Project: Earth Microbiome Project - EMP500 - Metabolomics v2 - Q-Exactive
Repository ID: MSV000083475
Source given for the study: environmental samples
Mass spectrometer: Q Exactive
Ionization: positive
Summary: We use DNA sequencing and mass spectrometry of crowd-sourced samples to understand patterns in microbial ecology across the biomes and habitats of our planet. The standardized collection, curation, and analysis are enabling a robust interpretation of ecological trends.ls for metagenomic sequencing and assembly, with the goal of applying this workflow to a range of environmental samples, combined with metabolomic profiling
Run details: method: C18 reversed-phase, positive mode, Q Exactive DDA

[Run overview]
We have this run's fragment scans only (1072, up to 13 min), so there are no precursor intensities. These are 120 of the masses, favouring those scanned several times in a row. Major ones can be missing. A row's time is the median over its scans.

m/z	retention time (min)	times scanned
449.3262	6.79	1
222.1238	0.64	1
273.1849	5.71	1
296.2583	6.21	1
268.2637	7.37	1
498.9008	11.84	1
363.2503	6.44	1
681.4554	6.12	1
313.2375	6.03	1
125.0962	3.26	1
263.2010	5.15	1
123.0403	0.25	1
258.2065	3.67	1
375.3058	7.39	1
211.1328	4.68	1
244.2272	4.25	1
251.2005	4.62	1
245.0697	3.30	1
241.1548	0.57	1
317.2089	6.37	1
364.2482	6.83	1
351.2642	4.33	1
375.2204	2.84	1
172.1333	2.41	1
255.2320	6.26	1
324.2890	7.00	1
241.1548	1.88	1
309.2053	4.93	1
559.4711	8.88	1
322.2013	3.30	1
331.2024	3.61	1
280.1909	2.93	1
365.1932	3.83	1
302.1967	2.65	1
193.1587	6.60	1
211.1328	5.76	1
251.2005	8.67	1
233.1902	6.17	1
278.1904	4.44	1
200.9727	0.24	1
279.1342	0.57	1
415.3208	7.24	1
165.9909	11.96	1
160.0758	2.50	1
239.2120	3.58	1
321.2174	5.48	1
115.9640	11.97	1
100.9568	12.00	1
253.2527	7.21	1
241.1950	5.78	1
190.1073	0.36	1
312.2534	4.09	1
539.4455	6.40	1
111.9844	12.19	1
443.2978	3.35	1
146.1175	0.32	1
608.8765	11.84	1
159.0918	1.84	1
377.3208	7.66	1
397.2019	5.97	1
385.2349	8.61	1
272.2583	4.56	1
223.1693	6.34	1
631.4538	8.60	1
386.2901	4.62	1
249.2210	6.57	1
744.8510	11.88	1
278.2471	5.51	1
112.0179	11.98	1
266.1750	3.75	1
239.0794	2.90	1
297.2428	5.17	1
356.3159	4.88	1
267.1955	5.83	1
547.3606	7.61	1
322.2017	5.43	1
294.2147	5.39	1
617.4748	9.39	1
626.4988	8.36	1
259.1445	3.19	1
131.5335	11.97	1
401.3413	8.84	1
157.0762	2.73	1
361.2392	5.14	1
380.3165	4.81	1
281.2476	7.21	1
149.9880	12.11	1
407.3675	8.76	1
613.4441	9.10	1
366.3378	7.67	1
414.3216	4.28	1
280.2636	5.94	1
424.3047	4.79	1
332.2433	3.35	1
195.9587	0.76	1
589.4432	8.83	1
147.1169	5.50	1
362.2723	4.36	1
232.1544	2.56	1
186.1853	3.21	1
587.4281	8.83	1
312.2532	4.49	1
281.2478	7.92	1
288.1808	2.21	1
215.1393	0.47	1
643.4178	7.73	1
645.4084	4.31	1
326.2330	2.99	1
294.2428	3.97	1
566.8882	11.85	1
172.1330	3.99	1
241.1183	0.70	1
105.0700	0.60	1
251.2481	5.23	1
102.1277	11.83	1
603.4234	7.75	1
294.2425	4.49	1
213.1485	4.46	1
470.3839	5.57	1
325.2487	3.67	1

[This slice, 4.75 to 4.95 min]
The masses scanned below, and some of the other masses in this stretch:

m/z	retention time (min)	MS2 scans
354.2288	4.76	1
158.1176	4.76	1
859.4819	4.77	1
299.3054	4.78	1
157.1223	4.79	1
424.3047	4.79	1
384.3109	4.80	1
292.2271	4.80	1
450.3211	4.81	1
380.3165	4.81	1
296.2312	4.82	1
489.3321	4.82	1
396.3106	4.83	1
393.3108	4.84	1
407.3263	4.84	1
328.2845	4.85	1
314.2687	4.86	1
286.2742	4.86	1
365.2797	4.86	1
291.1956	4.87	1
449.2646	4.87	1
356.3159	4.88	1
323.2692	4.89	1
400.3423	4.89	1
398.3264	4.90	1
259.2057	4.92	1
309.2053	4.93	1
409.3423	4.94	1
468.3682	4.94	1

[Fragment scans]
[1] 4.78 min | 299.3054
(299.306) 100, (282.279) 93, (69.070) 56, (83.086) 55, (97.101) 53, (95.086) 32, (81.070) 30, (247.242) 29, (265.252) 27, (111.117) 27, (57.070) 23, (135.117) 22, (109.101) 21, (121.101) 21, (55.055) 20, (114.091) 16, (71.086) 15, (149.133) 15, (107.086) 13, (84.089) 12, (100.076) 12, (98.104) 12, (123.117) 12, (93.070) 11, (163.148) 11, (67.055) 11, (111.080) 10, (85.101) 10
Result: Best ion formula, uncertain: C18H39N2O+.
Structure candidates for C18H38N2O [M+H]+, most likely first: 12-aminooctadecanamide, CCCCCCC(N)CCCCCCCCCCC(N)=O (0.15); none of these (0.85)
Peaks: 299.306 = precursor; 282.279 = C18H36NO+ (NH3 lost); 163.148 = C12H19+; 149.133 = C11H17+; 135.117 = C10H15+; 123.117 = C9H15+; 114.091 = C6H12NO+; 111.117 = C8H15+; 111.080 = C7H11O+; 109.101 = C8H13+; 107.086 = C8H11+; 100.076 = C5H10NO+; 97.101 = C7H13+; 95.086 = C7H11+; 93.070 = C7H9+; 85.101 = C6H13+; 83.086 = C6H11+; 81.070 = C6H9+; 71.086 = C5H11+; 69.070 = C5H9+; 67.055 = C5H7+; 57.070 = C4H9+; 55.055 = C4H7+

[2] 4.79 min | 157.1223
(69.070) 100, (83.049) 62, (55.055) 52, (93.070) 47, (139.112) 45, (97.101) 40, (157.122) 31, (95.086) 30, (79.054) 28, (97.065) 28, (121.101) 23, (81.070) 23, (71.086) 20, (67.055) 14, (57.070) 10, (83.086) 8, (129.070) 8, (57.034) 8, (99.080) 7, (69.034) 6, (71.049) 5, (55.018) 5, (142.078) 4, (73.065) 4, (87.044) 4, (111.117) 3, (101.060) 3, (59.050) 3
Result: Ion C9H17O2+, likely [M+H]+ of C9H16O2; structure open.
Structure candidates for C9H16O2 [M+H]+, most likely first: Hept-trans-2-en-1-yl acetate, CCCCC=CCOC(C)=O (0.07); hex-2-en-1-yl propanoate, CCCC=CCOC(=O)CC (0.06); Delta-nonalactone, CCCCC1CCCC(=O)O1 (0.04); Allyl hexanoate, C=CCOC(=O)CCCCC (0.03); none of these (0.80)
Peaks: 157.122 = precursor; 139.112 = C9H15O+ (H2O lost); 99.080 = C6H11O+ (C3H6O lost); 97.101 = C7H13+ (C2H4O2 lost); 97.065 = C6H9O+ (C3H8O lost); 95.086 = C7H11+ (C2H6O2 lost); 93.070 = C7H9+; 83.086 = C6H11+ (C3H6O2 lost); 83.049 = C5H7O+ (C4H10O lost); 81.070 = C6H9+ (C3H8O2 lost); 79.054 = C6H7+; 73.065 = C4H9O+ (C5H8O lost); 71.086 = C5H11+ (C4H6O2 lost); 71.049 = C4H7O+ (C5H10O lost); 69.070 = C5H9+ (C4H8O2 lost); 69.034 = C4H5O+ (C5H12O lost); 67.055 = C5H7+ (C4H10O2 lost); 57.070 = C4H9+; 57.034 = C3H5O+; 55.055 = C4H7+; 55.018 = C3H3O+

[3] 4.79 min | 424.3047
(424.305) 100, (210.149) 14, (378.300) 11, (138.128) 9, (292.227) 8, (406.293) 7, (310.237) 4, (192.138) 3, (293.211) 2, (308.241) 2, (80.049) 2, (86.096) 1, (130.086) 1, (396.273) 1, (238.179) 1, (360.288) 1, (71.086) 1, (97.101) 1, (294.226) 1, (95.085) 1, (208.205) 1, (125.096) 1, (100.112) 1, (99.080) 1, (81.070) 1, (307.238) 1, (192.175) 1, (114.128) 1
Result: Ion C24H42NO5+, likely [M+H]+ of C24H41NO5; structure open.
Peaks: 424.305 = precursor; 378.300 = C23H40NO3+ (CH2O2 lost); 310.237 = C18H32NO3+; 293.211 = C18H29O3+; 292.227 = C18H30NO2+; 238.179 = C14H24NO2+; 210.149 = C12H20NO2+; 192.175 = C13H22N+; 192.138 = C12H18NO+; 138.128 = C9H16N+; 130.086 = C6H12NO2+; 125.096 = C8H13O+; 114.128 = C7H16N+; 100.112 = C6H14N+; 99.080 = C6H11O+; 97.101 = C7H13+; 95.085 = C7H11+; 86.096 = C5H12N+; 81.070 = C6H9+; 80.049 = C5H6N+; 71.086 = C5H11+

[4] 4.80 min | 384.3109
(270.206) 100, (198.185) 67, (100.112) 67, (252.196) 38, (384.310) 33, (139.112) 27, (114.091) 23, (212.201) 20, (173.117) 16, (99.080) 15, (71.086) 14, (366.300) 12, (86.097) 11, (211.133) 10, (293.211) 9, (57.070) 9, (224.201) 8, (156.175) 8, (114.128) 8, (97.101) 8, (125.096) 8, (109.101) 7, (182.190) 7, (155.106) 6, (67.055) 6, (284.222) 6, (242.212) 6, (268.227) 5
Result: Ion formula C22H42NO4+; adduct and structure open.
Peaks: 384.310 = precursor; 366.300 = C22H40NO3+ (H2O lost); 284.222 = C16H30NO3+; 270.206 = C15H28NO3+; 268.227 = C16H30NO2+; 252.196 = C15H26NO2+; 242.212 = C14H28NO2+; 224.201 = C14H26NO+; 212.201 = C13H26NO+; 211.133 = C12H19O3+; 198.185 = C12H24NO+; 182.190 = C12H24N+; 173.117 = C9H17O3+; 156.175 = C10H22N+; 155.106 = C9H15O2+; 139.112 = C9H15O+; 125.096 = C8H13O+; 114.128 = C7H16N+; 114.091 = C6H12NO+; 109.101 = C8H13+; 100.112 = C6H14N+; 99.080 = C6H11O+; 97.101 = C7H13+; 86.097 = C5H12N+; 71.086 = C5H11+; 67.055 = C5H7+; 57.070 = C4H9+

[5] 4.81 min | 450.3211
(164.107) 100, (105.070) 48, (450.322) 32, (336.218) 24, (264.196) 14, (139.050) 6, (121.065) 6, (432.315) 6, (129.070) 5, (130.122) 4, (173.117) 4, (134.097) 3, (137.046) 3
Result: Ion C26H44NO5+, likely [M+H]+ of C26H43NO5; structure open. This scan alone may not settle the call.
Peaks: 450.322 = precursor; 264.196 = C16H26NO2+; 164.107 = C10H14NO+; 130.122 = C7H16NO+; 129.070 = C10H9+; 121.065 = C8H9O+; 105.070 = C8H9+

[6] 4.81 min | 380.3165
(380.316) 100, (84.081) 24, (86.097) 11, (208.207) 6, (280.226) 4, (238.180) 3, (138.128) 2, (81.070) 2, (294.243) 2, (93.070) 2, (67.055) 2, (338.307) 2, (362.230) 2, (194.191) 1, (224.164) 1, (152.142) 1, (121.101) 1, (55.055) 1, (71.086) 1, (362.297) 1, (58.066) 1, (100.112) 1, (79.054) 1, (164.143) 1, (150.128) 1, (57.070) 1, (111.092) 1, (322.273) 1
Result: Ion formula C23H42NO3+; adduct and structure open.
Peaks: 380.316 = precursor; 294.243 = C18H32NO2+ (C5H10O lost); 238.180 = C14H24NO2+; 224.164 = C13H22NO2+; 208.207 = C14H26N+; 194.191 = C13H24N+; 164.143 = C11H18N+; 138.128 = C9H16N+; 100.112 = C6H14N+; 93.070 = C7H9+; 86.097 = C5H12N+; 84.081 = C5H10N+; 81.070 = C6H9+; 79.054 = C6H7+; 71.086 = C5H11+; 67.055 = C5H7+; 58.066 = C3H8N+; 55.055 = C4H7+

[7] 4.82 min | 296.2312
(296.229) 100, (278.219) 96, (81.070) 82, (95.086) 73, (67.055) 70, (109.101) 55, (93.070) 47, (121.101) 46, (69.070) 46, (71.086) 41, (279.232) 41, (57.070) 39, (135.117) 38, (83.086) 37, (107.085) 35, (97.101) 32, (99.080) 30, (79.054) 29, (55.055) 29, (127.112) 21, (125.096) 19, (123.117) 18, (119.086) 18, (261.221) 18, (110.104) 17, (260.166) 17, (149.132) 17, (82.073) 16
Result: Best ion formula, uncertain: C18H31O3+. The selected precursor is its M+1 isotope peak.

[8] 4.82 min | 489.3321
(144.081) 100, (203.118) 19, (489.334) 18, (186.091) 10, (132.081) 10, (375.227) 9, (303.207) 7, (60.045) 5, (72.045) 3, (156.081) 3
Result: Ion formula C28H45N2O5+; adduct and structure open.
Peaks: 489.334 = precursor; 375.227 = C21H31N2O4+; 303.207 = C18H27N2O2+; 203.118 = C12H15N2O+; 186.091 = C12H12NO+; 144.081 = C10H10N+; 132.081 = C9H10N+; 60.045 = C2H6NO+

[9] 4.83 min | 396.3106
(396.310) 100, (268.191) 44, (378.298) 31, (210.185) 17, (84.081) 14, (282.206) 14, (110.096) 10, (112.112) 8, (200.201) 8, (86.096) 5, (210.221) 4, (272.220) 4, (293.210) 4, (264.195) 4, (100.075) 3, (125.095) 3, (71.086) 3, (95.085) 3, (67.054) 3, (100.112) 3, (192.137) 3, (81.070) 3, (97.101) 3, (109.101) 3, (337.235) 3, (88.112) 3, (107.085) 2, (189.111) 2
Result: Best ion formula, uncertain: C23H42NO4+.
Peaks: 396.310 = precursor; 282.206 = C16H28NO3+; 268.191 = C15H26NO3+; 264.195 = C16H26NO2+; 210.221 = C14H28N+; 210.185 = C13H24NO+; 200.201 = C12H26NO+; 189.111 = C9H17O4+; 125.095 = C8H13O+; 112.112 = C7H14N+; 110.096 = C7H12N+; 109.101 = C8H13+; 107.085 = C8H11+; 100.112 = C6H14N+; 100.075 = C5H10NO+; 97.101 = C7H13+; 95.085 = C7H11+; 88.112 = C5H14N+; 86.096 = C5H12N+; 84.081 = C5H10N+; 81.070 = C6H9+; 71.086 = C5H11+; 67.054 = C5H7+

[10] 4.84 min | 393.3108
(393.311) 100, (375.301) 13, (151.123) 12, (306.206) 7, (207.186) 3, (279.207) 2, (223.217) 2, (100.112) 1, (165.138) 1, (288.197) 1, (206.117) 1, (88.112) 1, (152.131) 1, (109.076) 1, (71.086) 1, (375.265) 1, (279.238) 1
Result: Best ion formula, uncertain: C23H41N2O3+.
Peaks: 393.311 = precursor; 375.301 = C23H39N2O2+ (H2O lost); 306.206 = C18H28NO3+ (C5H13N lost); 279.207 = C16H27N2O2+; 223.217 = C14H27N2+; 207.186 = C13H23N2+; 206.117 = C12H16NO2+; 165.138 = C10H17N2+; 151.123 = C9H15N2+; 109.076 = C6H9N2+; 100.112 = C6H14N+; 88.112 = C5H14N+; 71.086 = C5H11+

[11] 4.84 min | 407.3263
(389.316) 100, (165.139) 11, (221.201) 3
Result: Ion formula C24H43N2O3+; adduct and structure open.
Peaks: 389.316 = C24H41N2O2+ (H2O lost); 165.139 = C10H17N2+

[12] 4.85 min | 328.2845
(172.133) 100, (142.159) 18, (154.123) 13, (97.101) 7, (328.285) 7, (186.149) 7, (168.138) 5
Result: Ion formula C19H38NO3+; adduct and structure open.
Peaks: 328.285 = precursor; 186.149 = C10H20NO2+; 172.133 = C9H18NO2+; 168.138 = C10H18NO+; 154.123 = C9H16NO+; 142.159 = C9H20N+; 97.101 = C7H13+

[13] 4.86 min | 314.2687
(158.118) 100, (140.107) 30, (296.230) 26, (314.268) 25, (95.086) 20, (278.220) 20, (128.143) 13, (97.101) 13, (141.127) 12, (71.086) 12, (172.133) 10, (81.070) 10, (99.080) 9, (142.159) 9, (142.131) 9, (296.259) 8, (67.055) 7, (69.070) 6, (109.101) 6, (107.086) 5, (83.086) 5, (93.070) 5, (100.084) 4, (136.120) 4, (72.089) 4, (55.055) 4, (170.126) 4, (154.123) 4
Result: Ion C18H36NO3+, likely [M+H]+ of C18H35NO3; structure open.
Peaks: 314.268 = precursor; 296.259 = C18H34NO2+ (H2O lost); 172.133 = C9H18NO2+; 158.118 = C8H16NO2+; 142.159 = C9H20N+; 141.127 = C9H17O+; 140.107 = C8H14NO+; 128.143 = C8H18N+; 109.101 = C8H13+; 107.086 = C8H11+; 99.080 = C6H11O+; 97.101 = C7H13+; 95.086 = C7H11+; 93.070 = C7H9+; 83.086 = C6H11+; 81.070 = C6H9+; 71.086 = C5H11+; 69.070 = C5H9+; 67.055 = C5H7+

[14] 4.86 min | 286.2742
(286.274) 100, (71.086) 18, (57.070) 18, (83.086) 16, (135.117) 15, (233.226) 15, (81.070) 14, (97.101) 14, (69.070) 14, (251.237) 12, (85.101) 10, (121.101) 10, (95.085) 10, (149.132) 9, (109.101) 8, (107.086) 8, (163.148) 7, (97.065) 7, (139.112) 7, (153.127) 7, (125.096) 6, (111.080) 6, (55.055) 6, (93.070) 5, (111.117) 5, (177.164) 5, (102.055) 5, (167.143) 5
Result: Ion formula C17H36NO2+; adduct and structure open. Likely class: Fatty Acyls.
Peaks: 286.274 = precursor; 251.237 = C17H31O+ (H2O + NH3 lost); 233.226 = C17H29+ (2 H2O + NH3 lost); 153.127 = C10H17O+; 149.132 = C11H17+; 139.112 = C9H15O+; 135.117 = C10H15+; 125.096 = C8H13O+; 111.117 = C8H15+; 111.080 = C7H11O+; 109.101 = C8H13+; 107.086 = C8H11+; 102.055 = C4H8NO2+; 97.101 = C7H13+; 97.065 = C6H9O+; 95.085 = C7H11+; 93.070 = C7H9+; 85.101 = C6H13+; 83.086 = C6H11+; 81.070 = C6H9+; 71.086 = C5H11+; 69.070 = C5H9+; 57.070 = C4H9+; 55.055 = C4H7+

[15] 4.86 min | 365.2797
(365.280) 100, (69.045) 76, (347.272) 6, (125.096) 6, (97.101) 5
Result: Ion C21H37N2O3+, likely [M+H]+ of C21H36N2O3; structure open.
Peaks: 365.280 = precursor; 125.096 = C8H13O+; 97.101 = C7H13+; 69.045 = C3H5N2+

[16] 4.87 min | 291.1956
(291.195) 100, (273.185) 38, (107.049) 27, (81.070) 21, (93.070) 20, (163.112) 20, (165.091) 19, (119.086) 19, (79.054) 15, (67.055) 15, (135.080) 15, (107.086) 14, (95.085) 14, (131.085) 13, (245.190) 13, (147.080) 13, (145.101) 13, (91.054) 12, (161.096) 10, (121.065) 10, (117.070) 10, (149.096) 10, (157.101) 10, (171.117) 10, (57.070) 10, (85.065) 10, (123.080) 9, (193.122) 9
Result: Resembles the [M+H-H2O]+ spectrum of FA 18:4;O (m/z 275.2006); the precursor differs by +O. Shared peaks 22, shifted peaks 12. That gives C18H27O3+. The scaffold is a hypothesis.
Peaks: 291.195 = precursor; 273.185 = C18H25O2+ (H2O lost); 245.190 = C17H25O+ (CH2O2 lost); 171.117 = C13H15+; 165.091 = C10H13O2+; 163.112 = C11H15O+; 161.096 = C11H13O+; 157.101 = C12H13+; 149.096 = C10H13O+; 147.080 = C10H11O+; 145.101 = C11H13+; 135.080 = C9H11O+; 131.085 = C10H11+; 123.080 = C8H11O+; 121.065 = C8H9O+; 119.086 = C9H11+; 117.070 = C9H9+; 107.086 = C8H11+; 107.049 = C7H7O+; 95.085 = C7H11+; 93.070 = C7H9+; 91.054 = C7H7+; 85.065 = C5H9O+; 81.070 = C6H9+; 79.054 = C6H7+; 67.055 = C5H7+

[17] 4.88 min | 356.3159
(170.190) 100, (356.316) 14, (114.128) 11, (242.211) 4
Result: Best ion formula, uncertain: C21H42NO3+.
Peaks: 356.316 = precursor; 242.211 = C14H28NO2+; 170.190 = C11H24N+; 114.128 = C7H16N+

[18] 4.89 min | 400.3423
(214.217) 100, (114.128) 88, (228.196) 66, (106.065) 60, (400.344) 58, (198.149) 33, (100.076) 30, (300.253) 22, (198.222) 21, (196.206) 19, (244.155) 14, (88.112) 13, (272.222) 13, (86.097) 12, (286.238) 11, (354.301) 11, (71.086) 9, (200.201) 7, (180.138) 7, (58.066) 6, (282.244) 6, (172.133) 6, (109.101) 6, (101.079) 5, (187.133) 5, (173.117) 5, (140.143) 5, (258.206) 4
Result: Ion formula C23H46NO4+; adduct and structure open.
Peaks: 400.344 = precursor; 354.301 = C21H40NO3+ (C2H6O lost); 300.253 = C17H34NO3+; 286.238 = C16H32NO3+; 272.222 = C15H30NO3+; 258.206 = C14H28NO3+; 244.155 = C12H22NO4+; 228.196 = C13H26NO2+; 214.217 = C13H28NO+; 200.201 = C12H26NO+; 198.222 = C13H28N+; 198.149 = C11H20NO2+; 196.206 = C13H26N+; 187.133 = C10H19O3+; 180.138 = C11H18NO+; 173.117 = C9H17O3+; 172.133 = C9H18NO2+; 140.143 = C9H18N+; 114.128 = C7H16N+; 109.101 = C8H13+; 106.065 = C7H8N+; 100.076 = C5H10NO+; 88.112 = C5H14N+; 86.097 = C5H12N+; 71.086 = C5H11+; 58.066 = C3H8N+

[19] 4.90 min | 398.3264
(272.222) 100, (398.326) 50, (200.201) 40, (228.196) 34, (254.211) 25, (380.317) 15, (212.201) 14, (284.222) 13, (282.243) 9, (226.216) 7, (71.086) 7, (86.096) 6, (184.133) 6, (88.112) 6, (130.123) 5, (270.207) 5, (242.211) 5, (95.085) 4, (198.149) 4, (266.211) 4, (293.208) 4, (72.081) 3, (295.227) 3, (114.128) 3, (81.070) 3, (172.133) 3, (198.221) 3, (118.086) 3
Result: Ion formula C23H44NO4+; adduct and structure open.
Peaks: 398.326 = precursor; 380.317 = C23H42NO3+ (H2O lost); 284.222 = C16H30NO3+; 282.243 = C17H32NO2+; 272.222 = C15H30NO3+; 270.207 = C15H28NO3+; 254.211 = C15H28NO2+; 242.211 = C14H28NO2+; 228.196 = C13H26NO2+; 226.216 = C14H28NO+; 212.201 = C13H26NO+; 200.201 = C12H26NO+; 198.149 = C11H20NO2+; 184.133 = C10H18NO2+; 130.123 = C7H16NO+; 95.085 = C7H11+; 88.112 = C5H14N+; 86.096 = C5H12N+; 71.086 = C5H11+

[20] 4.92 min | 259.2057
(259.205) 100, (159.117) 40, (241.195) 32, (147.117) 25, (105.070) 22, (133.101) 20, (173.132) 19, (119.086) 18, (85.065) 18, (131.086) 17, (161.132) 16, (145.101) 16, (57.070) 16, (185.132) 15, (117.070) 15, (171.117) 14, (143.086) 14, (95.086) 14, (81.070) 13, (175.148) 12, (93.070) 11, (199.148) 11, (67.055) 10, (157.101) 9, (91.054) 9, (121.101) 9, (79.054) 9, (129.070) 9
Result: Ion formula C18H27O+; adduct and structure open.
Peaks: 259.205 = precursor; 241.195 = C18H25+ (H2O lost); 199.148 = C15H19+ (C3H8O lost); 185.132 = C14H17+ (C4H10O lost); 175.148 = C13H19+ (C5H8O lost); 173.132 = C13H17+ (C5H10O lost); 171.117 = C13H15+ (C5H12O lost); 161.132 = C12H17+ (C6H10O lost); 159.117 = C12H15+; 157.101 = C12H13+; 147.117 = C11H15+; 145.101 = C11H13+; 143.086 = C11H11+; 133.101 = C10H13+; 131.086 = C10H11+; 129.070 = C10H9+; 119.086 = C9H11+; 117.070 = C9H9+; 105.070 = C8H9+; 95.086 = C7H11+; 93.070 = C7H9+; 91.054 = C7H7+; 85.065 = C5H9O+; 81.070 = C6H9+; 79.054 = C6H7+; 67.055 = C5H7+; 57.070 = C4H9+

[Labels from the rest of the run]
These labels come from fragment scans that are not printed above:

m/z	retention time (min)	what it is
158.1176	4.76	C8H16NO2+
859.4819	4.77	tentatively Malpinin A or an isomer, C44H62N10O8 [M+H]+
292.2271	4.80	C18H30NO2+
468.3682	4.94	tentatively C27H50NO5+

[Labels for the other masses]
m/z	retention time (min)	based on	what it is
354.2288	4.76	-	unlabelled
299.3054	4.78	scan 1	tentatively C18H39N2O+
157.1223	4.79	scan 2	probably C9H16O2 [M+H]+
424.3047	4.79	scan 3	probably C24H41NO5 [M+H]+
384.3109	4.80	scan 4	C22H42NO4+
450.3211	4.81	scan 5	probably C26H43NO5 [M+H]+
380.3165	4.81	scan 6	C23H42NO3+
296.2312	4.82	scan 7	perhaps an isotope peak of C18H31O3+
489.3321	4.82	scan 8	C28H45N2O5+
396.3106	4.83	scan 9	tentatively C23H42NO4+
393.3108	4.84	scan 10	tentatively C23H41N2O3+
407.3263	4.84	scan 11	C24H43N2O3+
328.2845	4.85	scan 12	C19H38NO3+
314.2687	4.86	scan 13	probably C18H35NO3 [M+H]+
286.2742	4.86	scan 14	C17H36NO2+
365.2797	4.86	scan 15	probably C21H36N2O3 [M+H]+
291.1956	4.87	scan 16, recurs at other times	C18H27O3+ (perhaps background, or a peak's tail)
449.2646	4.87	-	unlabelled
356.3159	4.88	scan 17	tentatively C21H42NO3+
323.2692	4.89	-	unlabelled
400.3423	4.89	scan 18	C23H46NO4+
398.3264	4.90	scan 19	C23H44NO4+
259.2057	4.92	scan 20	C18H27O+
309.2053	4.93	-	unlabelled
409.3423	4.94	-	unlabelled